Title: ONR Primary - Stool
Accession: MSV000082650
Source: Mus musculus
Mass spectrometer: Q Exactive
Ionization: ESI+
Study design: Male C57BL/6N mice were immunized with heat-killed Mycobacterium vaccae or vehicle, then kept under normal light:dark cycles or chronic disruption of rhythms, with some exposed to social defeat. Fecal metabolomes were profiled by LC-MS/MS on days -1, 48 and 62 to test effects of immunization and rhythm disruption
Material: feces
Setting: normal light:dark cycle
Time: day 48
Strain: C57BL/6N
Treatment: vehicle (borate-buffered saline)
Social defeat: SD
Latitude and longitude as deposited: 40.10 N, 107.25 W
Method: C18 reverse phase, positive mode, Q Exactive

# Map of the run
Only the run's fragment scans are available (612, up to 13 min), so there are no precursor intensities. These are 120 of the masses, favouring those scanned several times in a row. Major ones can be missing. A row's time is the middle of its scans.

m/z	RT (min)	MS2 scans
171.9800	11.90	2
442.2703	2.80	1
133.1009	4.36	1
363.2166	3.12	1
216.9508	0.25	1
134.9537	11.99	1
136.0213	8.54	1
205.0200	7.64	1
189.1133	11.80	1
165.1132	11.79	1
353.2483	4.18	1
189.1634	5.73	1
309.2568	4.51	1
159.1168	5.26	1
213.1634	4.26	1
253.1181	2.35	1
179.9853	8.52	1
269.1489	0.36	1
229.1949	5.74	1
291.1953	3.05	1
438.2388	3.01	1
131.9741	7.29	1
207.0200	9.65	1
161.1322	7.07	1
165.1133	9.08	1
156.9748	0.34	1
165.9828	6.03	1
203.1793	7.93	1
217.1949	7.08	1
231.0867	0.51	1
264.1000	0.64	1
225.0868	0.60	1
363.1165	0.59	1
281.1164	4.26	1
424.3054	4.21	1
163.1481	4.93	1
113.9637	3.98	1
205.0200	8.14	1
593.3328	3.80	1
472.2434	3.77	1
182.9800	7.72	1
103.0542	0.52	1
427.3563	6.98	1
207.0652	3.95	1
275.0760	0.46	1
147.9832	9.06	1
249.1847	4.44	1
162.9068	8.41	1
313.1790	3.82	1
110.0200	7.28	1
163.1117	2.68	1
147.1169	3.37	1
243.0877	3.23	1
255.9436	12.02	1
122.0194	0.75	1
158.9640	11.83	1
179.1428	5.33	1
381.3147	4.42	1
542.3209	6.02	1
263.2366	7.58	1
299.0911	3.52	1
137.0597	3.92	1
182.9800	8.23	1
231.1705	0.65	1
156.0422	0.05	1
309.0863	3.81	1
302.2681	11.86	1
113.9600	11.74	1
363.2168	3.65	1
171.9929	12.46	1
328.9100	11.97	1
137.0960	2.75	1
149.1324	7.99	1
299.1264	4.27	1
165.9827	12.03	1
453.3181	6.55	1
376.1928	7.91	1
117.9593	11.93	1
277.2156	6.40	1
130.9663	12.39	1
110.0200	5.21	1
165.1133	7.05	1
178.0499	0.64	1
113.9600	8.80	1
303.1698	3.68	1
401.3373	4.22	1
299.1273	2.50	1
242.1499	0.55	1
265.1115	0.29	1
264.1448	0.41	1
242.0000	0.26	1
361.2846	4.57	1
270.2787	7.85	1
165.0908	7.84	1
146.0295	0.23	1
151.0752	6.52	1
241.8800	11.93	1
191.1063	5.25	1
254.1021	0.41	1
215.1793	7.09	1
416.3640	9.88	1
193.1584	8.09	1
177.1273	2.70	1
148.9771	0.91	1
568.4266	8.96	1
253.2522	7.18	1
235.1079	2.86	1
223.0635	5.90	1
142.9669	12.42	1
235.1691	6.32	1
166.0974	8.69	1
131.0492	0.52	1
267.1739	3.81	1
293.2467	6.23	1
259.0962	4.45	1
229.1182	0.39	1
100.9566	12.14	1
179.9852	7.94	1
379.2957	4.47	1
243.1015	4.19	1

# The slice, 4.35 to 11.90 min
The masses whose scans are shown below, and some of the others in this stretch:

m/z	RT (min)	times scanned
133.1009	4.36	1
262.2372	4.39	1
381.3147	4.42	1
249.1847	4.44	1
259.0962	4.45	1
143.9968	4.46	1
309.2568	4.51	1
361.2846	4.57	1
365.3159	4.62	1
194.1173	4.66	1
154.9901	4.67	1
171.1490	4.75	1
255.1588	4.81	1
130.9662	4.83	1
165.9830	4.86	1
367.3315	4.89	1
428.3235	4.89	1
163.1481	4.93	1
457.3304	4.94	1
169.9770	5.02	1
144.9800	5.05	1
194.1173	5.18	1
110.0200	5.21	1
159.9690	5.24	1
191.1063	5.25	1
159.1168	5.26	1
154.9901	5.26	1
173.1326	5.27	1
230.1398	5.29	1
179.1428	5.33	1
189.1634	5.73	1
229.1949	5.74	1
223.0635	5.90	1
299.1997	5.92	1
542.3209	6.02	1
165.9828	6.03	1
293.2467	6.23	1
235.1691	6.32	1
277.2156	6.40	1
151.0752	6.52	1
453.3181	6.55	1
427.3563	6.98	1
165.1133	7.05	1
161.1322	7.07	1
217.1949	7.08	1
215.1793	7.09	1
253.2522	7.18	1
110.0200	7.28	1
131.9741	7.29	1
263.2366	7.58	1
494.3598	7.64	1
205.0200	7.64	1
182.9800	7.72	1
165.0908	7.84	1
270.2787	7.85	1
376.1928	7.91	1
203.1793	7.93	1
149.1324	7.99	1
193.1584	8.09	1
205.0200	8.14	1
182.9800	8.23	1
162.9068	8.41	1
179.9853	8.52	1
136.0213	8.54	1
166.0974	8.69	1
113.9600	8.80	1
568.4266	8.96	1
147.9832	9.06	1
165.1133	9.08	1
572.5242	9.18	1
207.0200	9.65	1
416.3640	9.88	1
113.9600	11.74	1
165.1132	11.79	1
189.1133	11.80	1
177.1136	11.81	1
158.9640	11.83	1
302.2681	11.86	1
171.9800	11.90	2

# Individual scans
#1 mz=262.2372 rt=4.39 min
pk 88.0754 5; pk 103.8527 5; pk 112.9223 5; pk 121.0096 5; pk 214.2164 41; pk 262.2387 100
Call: C14H32NO3+; most likely C14H31NO3 as [M+H]+. No structure assigned.
Annotated peaks:
  88.0754 C4H10NO+
  214.2164 C13H28NO+ loss of CH4O2
  262.2387 C14H32NO3+ (precursor)

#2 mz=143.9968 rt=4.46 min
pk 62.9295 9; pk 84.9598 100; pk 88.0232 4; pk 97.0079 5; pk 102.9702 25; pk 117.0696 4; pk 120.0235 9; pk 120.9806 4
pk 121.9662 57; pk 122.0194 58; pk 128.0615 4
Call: Likely inorganic or metal-containing ion. A better scan would help confirm this.

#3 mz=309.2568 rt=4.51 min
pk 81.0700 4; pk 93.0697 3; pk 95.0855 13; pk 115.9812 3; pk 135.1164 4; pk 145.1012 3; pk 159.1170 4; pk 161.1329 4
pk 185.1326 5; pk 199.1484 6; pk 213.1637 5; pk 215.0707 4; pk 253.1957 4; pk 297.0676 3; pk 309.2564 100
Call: Ion formula probably C23H33+.
Annotated peaks:
  81.0700 C6H9+
  93.0697 C7H9+
  95.0855 C7H11+
  135.1164 C10H15+
  145.1012 C11H13+
  159.1170 C12H15+
  161.1329 C12H17+
  185.1326 C14H17+
  199.1484 C15H19+
  213.1637 C16H21+ loss of C7H12
  253.1957 C19H25+ loss of C4H8
  309.2564 C23H33+ (precursor)
Possible structures for C23H36O2 [M+H-2H2O]+ (probability):
  Dimepregnen, CC(=O)C1C(C)CC2C3CC(C)C4=CC(O)CCC4(C)C3CCC21C: 0.09
  C#CC(C)C1CCC2C3C(O)CC4CC(O)CCC4(C)C3CCC12C (in silico): 0.03
  CC(=O)C1(C)C(C)CC2C3CC=C4CC(O)CCC4(C)C3CCC21C: 0.03
  not listed: 0.85

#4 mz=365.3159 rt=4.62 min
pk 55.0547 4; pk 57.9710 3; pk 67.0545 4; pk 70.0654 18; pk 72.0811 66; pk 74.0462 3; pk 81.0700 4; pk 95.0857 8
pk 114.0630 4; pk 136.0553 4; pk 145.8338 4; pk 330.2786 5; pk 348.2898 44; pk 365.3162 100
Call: A weak lead: FA 18:3;O amide of putrescine, C22H40N2O2, [M+H]+.
Annotated peaks:
  55.0547 C4H7+
  67.0545 C5H7+
  70.0654 C4H8N+
  72.0811 C4H10N+
  81.0700 C6H9+
  95.0857 C7H11+
  330.2786 C22H36NO+ loss of H2O + NH3
  348.2898 C22H38NO2+ loss of NH3
  365.3162 C22H41N2O2+ (precursor)

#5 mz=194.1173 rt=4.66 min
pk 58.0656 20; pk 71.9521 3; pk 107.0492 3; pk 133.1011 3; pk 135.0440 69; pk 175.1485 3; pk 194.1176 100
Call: Tentatively (4-carboxyphenyl)methyl-trimethylazanium, C[N+](C)(C)Cc1ccc(C(=O)O)cc1 (C11H16NO2, [M]+).
Annotated peaks:
  58.0656 C3H8N+
  107.0492 C7H7O+ loss of C4H9NO
  135.0440 C8H7O2+ loss of C3H9N
  194.1176 C11H16NO2+ (precursor)
Possible structures for C11H16NO2 [M]+ (probability):
  (4-carboxyphenyl)methyl-trimethylazanium, C[N+](C)(C)Cc1ccc(C(=O)O)cc1: 0.57
  (3-carboxyphenyl)methyl-trimethylazanium, C[N+](C)(C)Cc1cccc(C(=O)O)c1: 0.06
  not listed: 0.37

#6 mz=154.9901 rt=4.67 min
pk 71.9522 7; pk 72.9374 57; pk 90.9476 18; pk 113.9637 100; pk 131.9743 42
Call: Likely inorganic or metal-containing ion.

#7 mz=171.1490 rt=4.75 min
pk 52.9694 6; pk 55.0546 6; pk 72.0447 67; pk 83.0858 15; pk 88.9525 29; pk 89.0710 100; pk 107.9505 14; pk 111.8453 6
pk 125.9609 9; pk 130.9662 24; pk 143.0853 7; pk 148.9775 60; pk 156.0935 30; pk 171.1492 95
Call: Tentatively 3-Cyclohexyl-1,1-dimethylurea, CN(C)C(=O)NC1CCCCC1 or a related isomer (C9H18N2O, [M+H]+).
Annotated peaks:
  55.0546 C4H7+
  72.0447 C3H6NO+ loss of C6H13N
  83.0858 C6H11+ loss of C3H8N2O
  89.0710 C3H9N2O+ loss of C6H10
  171.1492 C9H19N2O+ (precursor)
Possible structures for C9H18N2O [M+H]+ (probability):
  3-Cyclohexyl-1,1-dimethylurea, CN(C)C(=O)NC1CCCCC1: 0.45
  not listed: 0.55

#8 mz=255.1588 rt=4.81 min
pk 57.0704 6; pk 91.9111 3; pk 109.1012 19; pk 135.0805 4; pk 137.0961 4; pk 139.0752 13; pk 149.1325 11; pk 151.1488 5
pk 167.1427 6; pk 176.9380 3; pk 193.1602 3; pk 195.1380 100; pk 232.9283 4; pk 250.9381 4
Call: C14H23O4+; most likely C14H22O4 as [M+H]+. No structure assigned.
Annotated peaks:
  57.0704 C4H9+
  109.1012 C8H13+
  137.0961 C9H13O+
  139.0752 C8H11O2+
  149.1325 C11H17+
  151.1488 C11H19+
  167.1427 C11H19O+ loss of C3H4O3
  195.1380 C12H19O2+ loss of C2H4O2

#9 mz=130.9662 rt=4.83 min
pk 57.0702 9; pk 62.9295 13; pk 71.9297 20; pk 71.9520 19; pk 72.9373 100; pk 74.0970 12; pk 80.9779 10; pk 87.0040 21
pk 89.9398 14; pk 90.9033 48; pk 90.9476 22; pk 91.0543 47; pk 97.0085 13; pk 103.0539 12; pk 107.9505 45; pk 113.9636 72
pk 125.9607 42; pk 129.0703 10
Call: Likely inorganic or metal-containing ion.

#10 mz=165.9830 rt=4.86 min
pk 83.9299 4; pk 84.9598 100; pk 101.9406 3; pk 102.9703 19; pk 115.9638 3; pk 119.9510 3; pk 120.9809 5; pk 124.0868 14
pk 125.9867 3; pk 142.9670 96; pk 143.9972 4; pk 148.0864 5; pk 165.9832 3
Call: Likely inorganic or metal-containing ion.

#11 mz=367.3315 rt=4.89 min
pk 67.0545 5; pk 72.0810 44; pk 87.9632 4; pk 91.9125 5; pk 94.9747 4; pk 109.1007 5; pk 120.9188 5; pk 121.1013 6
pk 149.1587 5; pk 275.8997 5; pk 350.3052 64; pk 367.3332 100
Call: A weak lead: FA 18:2;O amide of putrescine, C22H42N2O2, [M+H]+.
Annotated peaks:
  67.0545 C5H7+
  72.0810 C4H10N+
  109.1007 C8H13+
  121.1013 C9H13+
  350.3052 C22H40NO2+ loss of NH3
  367.3332 C22H43N2O2+ (precursor)

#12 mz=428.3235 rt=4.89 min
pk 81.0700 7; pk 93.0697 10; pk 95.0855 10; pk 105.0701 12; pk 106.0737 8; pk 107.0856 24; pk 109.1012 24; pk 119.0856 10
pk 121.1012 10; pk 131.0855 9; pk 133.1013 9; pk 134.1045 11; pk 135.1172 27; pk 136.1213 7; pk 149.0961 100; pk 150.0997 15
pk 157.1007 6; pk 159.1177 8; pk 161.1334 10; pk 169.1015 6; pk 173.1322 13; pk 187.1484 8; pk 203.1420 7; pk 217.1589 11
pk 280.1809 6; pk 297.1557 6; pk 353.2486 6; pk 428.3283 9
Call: Ion formula probably C28H43O3+. The selected precursor is its M+1 isotope peak.

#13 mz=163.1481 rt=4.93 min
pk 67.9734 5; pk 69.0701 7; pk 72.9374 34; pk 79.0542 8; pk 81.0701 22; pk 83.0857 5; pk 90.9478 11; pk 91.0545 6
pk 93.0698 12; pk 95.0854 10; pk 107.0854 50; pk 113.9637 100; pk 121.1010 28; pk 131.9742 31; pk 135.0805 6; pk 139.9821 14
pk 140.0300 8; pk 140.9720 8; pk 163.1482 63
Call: Composition C12H19+; not identified further. A better scan would help confirm this.

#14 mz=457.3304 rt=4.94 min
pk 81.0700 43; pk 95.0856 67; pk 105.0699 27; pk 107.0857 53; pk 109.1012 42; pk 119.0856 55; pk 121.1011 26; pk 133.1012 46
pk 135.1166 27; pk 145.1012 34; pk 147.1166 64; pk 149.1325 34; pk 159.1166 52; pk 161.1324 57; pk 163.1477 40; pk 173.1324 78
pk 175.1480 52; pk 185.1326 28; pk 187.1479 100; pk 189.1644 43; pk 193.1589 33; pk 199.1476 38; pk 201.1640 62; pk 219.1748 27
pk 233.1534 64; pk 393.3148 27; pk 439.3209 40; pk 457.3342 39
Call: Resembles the [M+H]+ spectrum of Platanic acid (CC(=O)C1CCC2(C(=O)O)CCC3(C)C(CCC4C5(C)CCC(O)C(C)(C)C5CCC43C)C12, m/z 459.3469); the precursor differs by -H2. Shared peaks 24, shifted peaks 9. That gives C29H44O4 ([M+H]+). Probably two fewer hydrogens (one more ring or double bond); the site is not known. The link is tentative.
Annotated peaks:
  81.0700 C6H9+
  95.0856 C7H11+
  105.0699 C8H9+
  107.0857 C8H11+
  109.1012 C8H13+
  119.0856 C9H11+
  121.1011 C9H13+
  133.1012 C10H13+
  135.1166 C10H15+
  145.1012 C11H13+
  147.1166 C11H15+
  149.1325 C11H17+
  159.1166 C12H15+
  161.1324 C12H17+
  163.1477 C12H19+
  173.1324 C13H17+
  175.1480 C13H19+
  185.1326 C14H17+
  187.1479 C14H19+
  189.1644 C14H21+
  199.1476 C15H19+
  201.1640 C15H21+
  233.1534 C15H21O2+
  393.3148 C28H41O+ loss of CH2O2 + H2O
  439.3209 C29H43O3+ loss of H2O
  457.3342 C29H45O4+ (precursor)

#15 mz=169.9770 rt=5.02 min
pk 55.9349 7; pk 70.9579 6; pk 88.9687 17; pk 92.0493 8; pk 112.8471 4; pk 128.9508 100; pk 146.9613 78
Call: Likely inorganic or metal-containing ion.

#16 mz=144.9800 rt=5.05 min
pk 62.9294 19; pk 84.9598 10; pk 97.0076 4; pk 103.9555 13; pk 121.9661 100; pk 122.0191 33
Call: Likely inorganic or metal-containing ion.

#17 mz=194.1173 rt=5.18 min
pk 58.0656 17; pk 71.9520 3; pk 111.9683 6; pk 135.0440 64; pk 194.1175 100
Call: Tentatively (4-carboxyphenyl)methyl-trimethylazanium, C[N+](C)(C)Cc1ccc(C(=O)O)cc1 (C11H16NO2, [M]+).
Annotated peaks:
  58.0656 C3H8N+
  135.0440 C8H7O2+ loss of C3H9N
  194.1175 C11H16NO2+ (precursor)
Possible structures for C11H16NO2 [M]+ (probability):
  (4-carboxyphenyl)methyl-trimethylazanium, C[N+](C)(C)Cc1ccc(C(=O)O)cc1: 0.57
  (3-carboxyphenyl)methyl-trimethylazanium, C[N+](C)(C)Cc1cccc(C(=O)O)c1: 0.06
  not listed: 0.37

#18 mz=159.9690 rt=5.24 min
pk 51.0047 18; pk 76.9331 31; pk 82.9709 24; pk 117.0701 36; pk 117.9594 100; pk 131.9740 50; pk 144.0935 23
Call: Likely inorganic or metal-containing ion.

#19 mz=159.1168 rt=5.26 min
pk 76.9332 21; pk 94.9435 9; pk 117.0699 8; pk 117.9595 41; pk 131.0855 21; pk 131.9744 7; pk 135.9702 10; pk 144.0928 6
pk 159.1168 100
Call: Composition C12H15+; not identified further. A better scan would help confirm this.

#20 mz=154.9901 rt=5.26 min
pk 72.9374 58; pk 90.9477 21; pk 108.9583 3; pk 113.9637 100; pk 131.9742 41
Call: Likely inorganic or metal-containing ion.

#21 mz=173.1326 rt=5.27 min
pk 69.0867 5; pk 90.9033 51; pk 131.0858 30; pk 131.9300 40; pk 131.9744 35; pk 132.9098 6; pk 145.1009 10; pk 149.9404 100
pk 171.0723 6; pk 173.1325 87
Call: Composition C13H17+; not identified further. A better scan would help confirm this. Some main peaks are unassigned, so the spectrum may be mixed.

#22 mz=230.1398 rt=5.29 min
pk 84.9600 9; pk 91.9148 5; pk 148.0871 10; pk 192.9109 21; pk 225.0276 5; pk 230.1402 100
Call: Ion formula probably C12H16N5+. A better scan would help confirm this.

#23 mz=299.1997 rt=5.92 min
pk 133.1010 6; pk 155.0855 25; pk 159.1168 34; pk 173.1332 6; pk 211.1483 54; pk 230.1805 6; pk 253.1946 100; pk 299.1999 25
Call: Composition C20H27O2+; not identified further.
Annotated peaks:
  133.1010 C10H13+
  155.0855 C12H11+
  159.1168 C12H15+
  173.1332 C13H17+
  211.1483 C16H19+ loss of C4H8O2
  253.1946 C19H25+ loss of CH2O2
  299.1999 C20H27O2+ (precursor)

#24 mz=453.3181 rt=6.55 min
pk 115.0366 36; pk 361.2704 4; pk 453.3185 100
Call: Composition C24H46NaO6+; not identified further.
Annotated peaks:
  115.0366 C3H8NaO3+
  361.2704 C21H38NaO3+ loss of C3H8O3
  453.3185 C24H46NaO6+ (precursor)

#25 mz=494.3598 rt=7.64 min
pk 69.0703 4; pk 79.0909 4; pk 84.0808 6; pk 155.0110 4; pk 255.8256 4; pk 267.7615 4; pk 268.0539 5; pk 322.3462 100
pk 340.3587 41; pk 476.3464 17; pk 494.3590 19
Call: LPE O-20:1, C25H52NO6P, [M+H]+ (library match).
Annotated peaks:
  84.0808 C5H10N+
  155.0110 C3H8O5P+
  322.3462 C22H44N+
  340.3587 C22H46NO+
  494.3590 C25H53NO6P+ (precursor)

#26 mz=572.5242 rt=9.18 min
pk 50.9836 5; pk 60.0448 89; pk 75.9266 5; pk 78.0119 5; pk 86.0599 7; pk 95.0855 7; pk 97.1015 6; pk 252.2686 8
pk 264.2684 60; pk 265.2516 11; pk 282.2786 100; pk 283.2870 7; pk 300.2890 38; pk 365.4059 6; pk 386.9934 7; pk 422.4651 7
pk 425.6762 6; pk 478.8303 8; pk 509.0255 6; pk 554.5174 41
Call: C34H70NO5+; most likely C34H69NO5 as [M+H]+. No structure assigned.
Annotated peaks:
  60.0448 C2H6NO+
  86.0599 C4H8NO+
  95.0855 C7H11+
  97.1015 C7H13+
  252.2686 C17H34N+
  264.2684 C18H34N+
  265.2516 C18H33O+
  282.2786 C18H36NO+
  300.2890 C18H38NO2+

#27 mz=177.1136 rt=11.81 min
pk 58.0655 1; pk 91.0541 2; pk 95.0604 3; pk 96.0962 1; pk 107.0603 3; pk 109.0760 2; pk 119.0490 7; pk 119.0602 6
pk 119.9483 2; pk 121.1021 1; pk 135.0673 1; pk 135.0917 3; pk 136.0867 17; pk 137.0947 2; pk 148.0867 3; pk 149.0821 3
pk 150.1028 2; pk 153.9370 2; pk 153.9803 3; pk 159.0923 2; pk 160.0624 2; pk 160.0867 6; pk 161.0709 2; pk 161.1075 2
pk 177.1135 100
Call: Composition C9H13N4+; not identified further.
Annotated peaks:
  58.0655 C3H8N+
  91.0541 C7H7+ loss of C2H6N4
  95.0604 C5H7N2+ loss of C4H6N2
  107.0603 C6H7N2+ loss of C3H6N2
  109.0760 C6H9N2+ loss of C3H4N2
  119.0602 C7H7N2+ loss of C2H6N2
  135.0673 C6H7N4+ loss of C3H6
  135.0917 C8H11N2+ loss of CH2N2
  136.0867 C7H10N3+ loss of C2H3N
  137.0947 C7H11N3+•
  148.0867 C8H10N3+ loss of CH3N
  149.0821 C7H9N4+ loss of C2H4
  150.1028 C8H12N3+ loss of HCN
  160.0867 C9H10N3+ loss of NH3
  177.1135 C9H13N4+ (precursor)

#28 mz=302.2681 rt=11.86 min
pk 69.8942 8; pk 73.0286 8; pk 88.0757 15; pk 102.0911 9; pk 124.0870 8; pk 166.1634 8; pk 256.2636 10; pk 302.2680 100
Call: Composition C17H36NO3+; not identified further.
Annotated peaks:
  73.0286 C3H5O2+
  88.0757 C4H10NO+
  102.0911 C5H12NO+
  256.2636 C16H34NO+ loss of CH2O2
  302.2680 C17H36NO3+ (precursor)

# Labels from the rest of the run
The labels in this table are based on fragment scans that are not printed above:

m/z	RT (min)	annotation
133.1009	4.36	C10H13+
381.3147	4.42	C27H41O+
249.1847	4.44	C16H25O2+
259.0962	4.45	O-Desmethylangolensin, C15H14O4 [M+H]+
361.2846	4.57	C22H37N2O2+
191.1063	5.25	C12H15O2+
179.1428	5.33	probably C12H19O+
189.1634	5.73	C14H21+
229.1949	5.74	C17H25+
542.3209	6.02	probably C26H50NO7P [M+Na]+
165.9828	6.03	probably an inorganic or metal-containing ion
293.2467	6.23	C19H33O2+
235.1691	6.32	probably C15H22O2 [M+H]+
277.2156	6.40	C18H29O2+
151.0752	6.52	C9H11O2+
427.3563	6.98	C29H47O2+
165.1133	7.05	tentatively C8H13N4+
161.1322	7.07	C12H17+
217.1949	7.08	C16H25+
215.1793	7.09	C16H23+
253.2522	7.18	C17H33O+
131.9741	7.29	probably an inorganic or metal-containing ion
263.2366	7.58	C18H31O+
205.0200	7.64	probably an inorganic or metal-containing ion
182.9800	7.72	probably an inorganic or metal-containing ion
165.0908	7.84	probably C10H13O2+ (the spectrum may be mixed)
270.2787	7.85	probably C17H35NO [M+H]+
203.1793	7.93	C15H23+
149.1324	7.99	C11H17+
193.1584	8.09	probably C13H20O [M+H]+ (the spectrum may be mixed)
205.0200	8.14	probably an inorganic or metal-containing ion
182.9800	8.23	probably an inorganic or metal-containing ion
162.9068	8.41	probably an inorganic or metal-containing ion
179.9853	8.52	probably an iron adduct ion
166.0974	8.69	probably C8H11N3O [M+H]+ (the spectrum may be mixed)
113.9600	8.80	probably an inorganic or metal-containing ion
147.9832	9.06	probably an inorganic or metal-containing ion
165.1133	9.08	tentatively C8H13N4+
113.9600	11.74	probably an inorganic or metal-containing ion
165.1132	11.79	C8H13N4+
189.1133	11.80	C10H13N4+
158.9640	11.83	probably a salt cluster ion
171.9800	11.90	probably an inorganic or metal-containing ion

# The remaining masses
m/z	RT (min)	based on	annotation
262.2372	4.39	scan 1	probably C14H31NO3 [M+H]+
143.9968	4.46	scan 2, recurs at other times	probably an inorganic or metal-containing ion (perhaps background, or a peak's tail)
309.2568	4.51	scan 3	tentatively C23H33+
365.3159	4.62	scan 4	tentatively FA 18:3;O amide of putrescine, C22H40N2O2 [M+H]+
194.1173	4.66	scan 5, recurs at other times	tentatively (4-carboxyphenyl)methyl-trimethylazanium, C11H16NO2 [M]+, usually a lab contaminant (perhaps background, or a peak's tail)
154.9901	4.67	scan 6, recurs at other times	probably an inorganic or metal-containing ion (perhaps background, or a peak's tail)
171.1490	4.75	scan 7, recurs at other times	tentatively 3-Cyclohexyl-1,1-dimethylurea or an isomer, C9H18N2O [M+H]+ (perhaps background, or a peak's tail)
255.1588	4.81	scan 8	probably C14H22O4 [M+H]+
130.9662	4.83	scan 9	probably an inorganic or metal-containing ion
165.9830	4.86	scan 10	probably an inorganic or metal-containing ion
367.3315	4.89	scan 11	tentatively FA 18:2;O amide of putrescine, C22H42N2O2 [M+H]+
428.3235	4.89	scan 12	perhaps an isotope peak of C28H43O3+
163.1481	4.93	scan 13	probably C12H19+
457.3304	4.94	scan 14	probably C29H44O4 [M+H]+
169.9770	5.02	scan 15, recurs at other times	probably an inorganic or metal-containing ion (perhaps background, or a peak's tail)
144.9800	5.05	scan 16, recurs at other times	probably an inorganic or metal-containing ion (perhaps background, or a peak's tail)
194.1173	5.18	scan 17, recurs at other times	tentatively (4-carboxyphenyl)methyl-trimethylazanium, C11H16NO2 [M]+, usually a lab contaminant (perhaps background, or a peak's tail)
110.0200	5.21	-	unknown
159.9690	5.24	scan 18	probably an inorganic or metal-containing ion
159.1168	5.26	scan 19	probably C12H15+
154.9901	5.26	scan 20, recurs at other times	probably an inorganic or metal-containing ion (perhaps background, or a peak's tail)
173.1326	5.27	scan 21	probably C13H17+ (the spectrum may be mixed)
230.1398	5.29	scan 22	tentatively C12H16N5+
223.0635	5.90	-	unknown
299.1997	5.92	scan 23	C20H27O2+
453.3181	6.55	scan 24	C24H46NaO6+
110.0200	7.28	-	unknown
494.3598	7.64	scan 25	putatively LPE O-20:1, C25H52NO6P [M+H]+
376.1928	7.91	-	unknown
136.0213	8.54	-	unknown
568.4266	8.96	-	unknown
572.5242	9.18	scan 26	probably C34H69NO5 [M+H]+
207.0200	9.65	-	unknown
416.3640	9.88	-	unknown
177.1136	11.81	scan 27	C9H13N4+
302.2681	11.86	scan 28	C17H36NO3+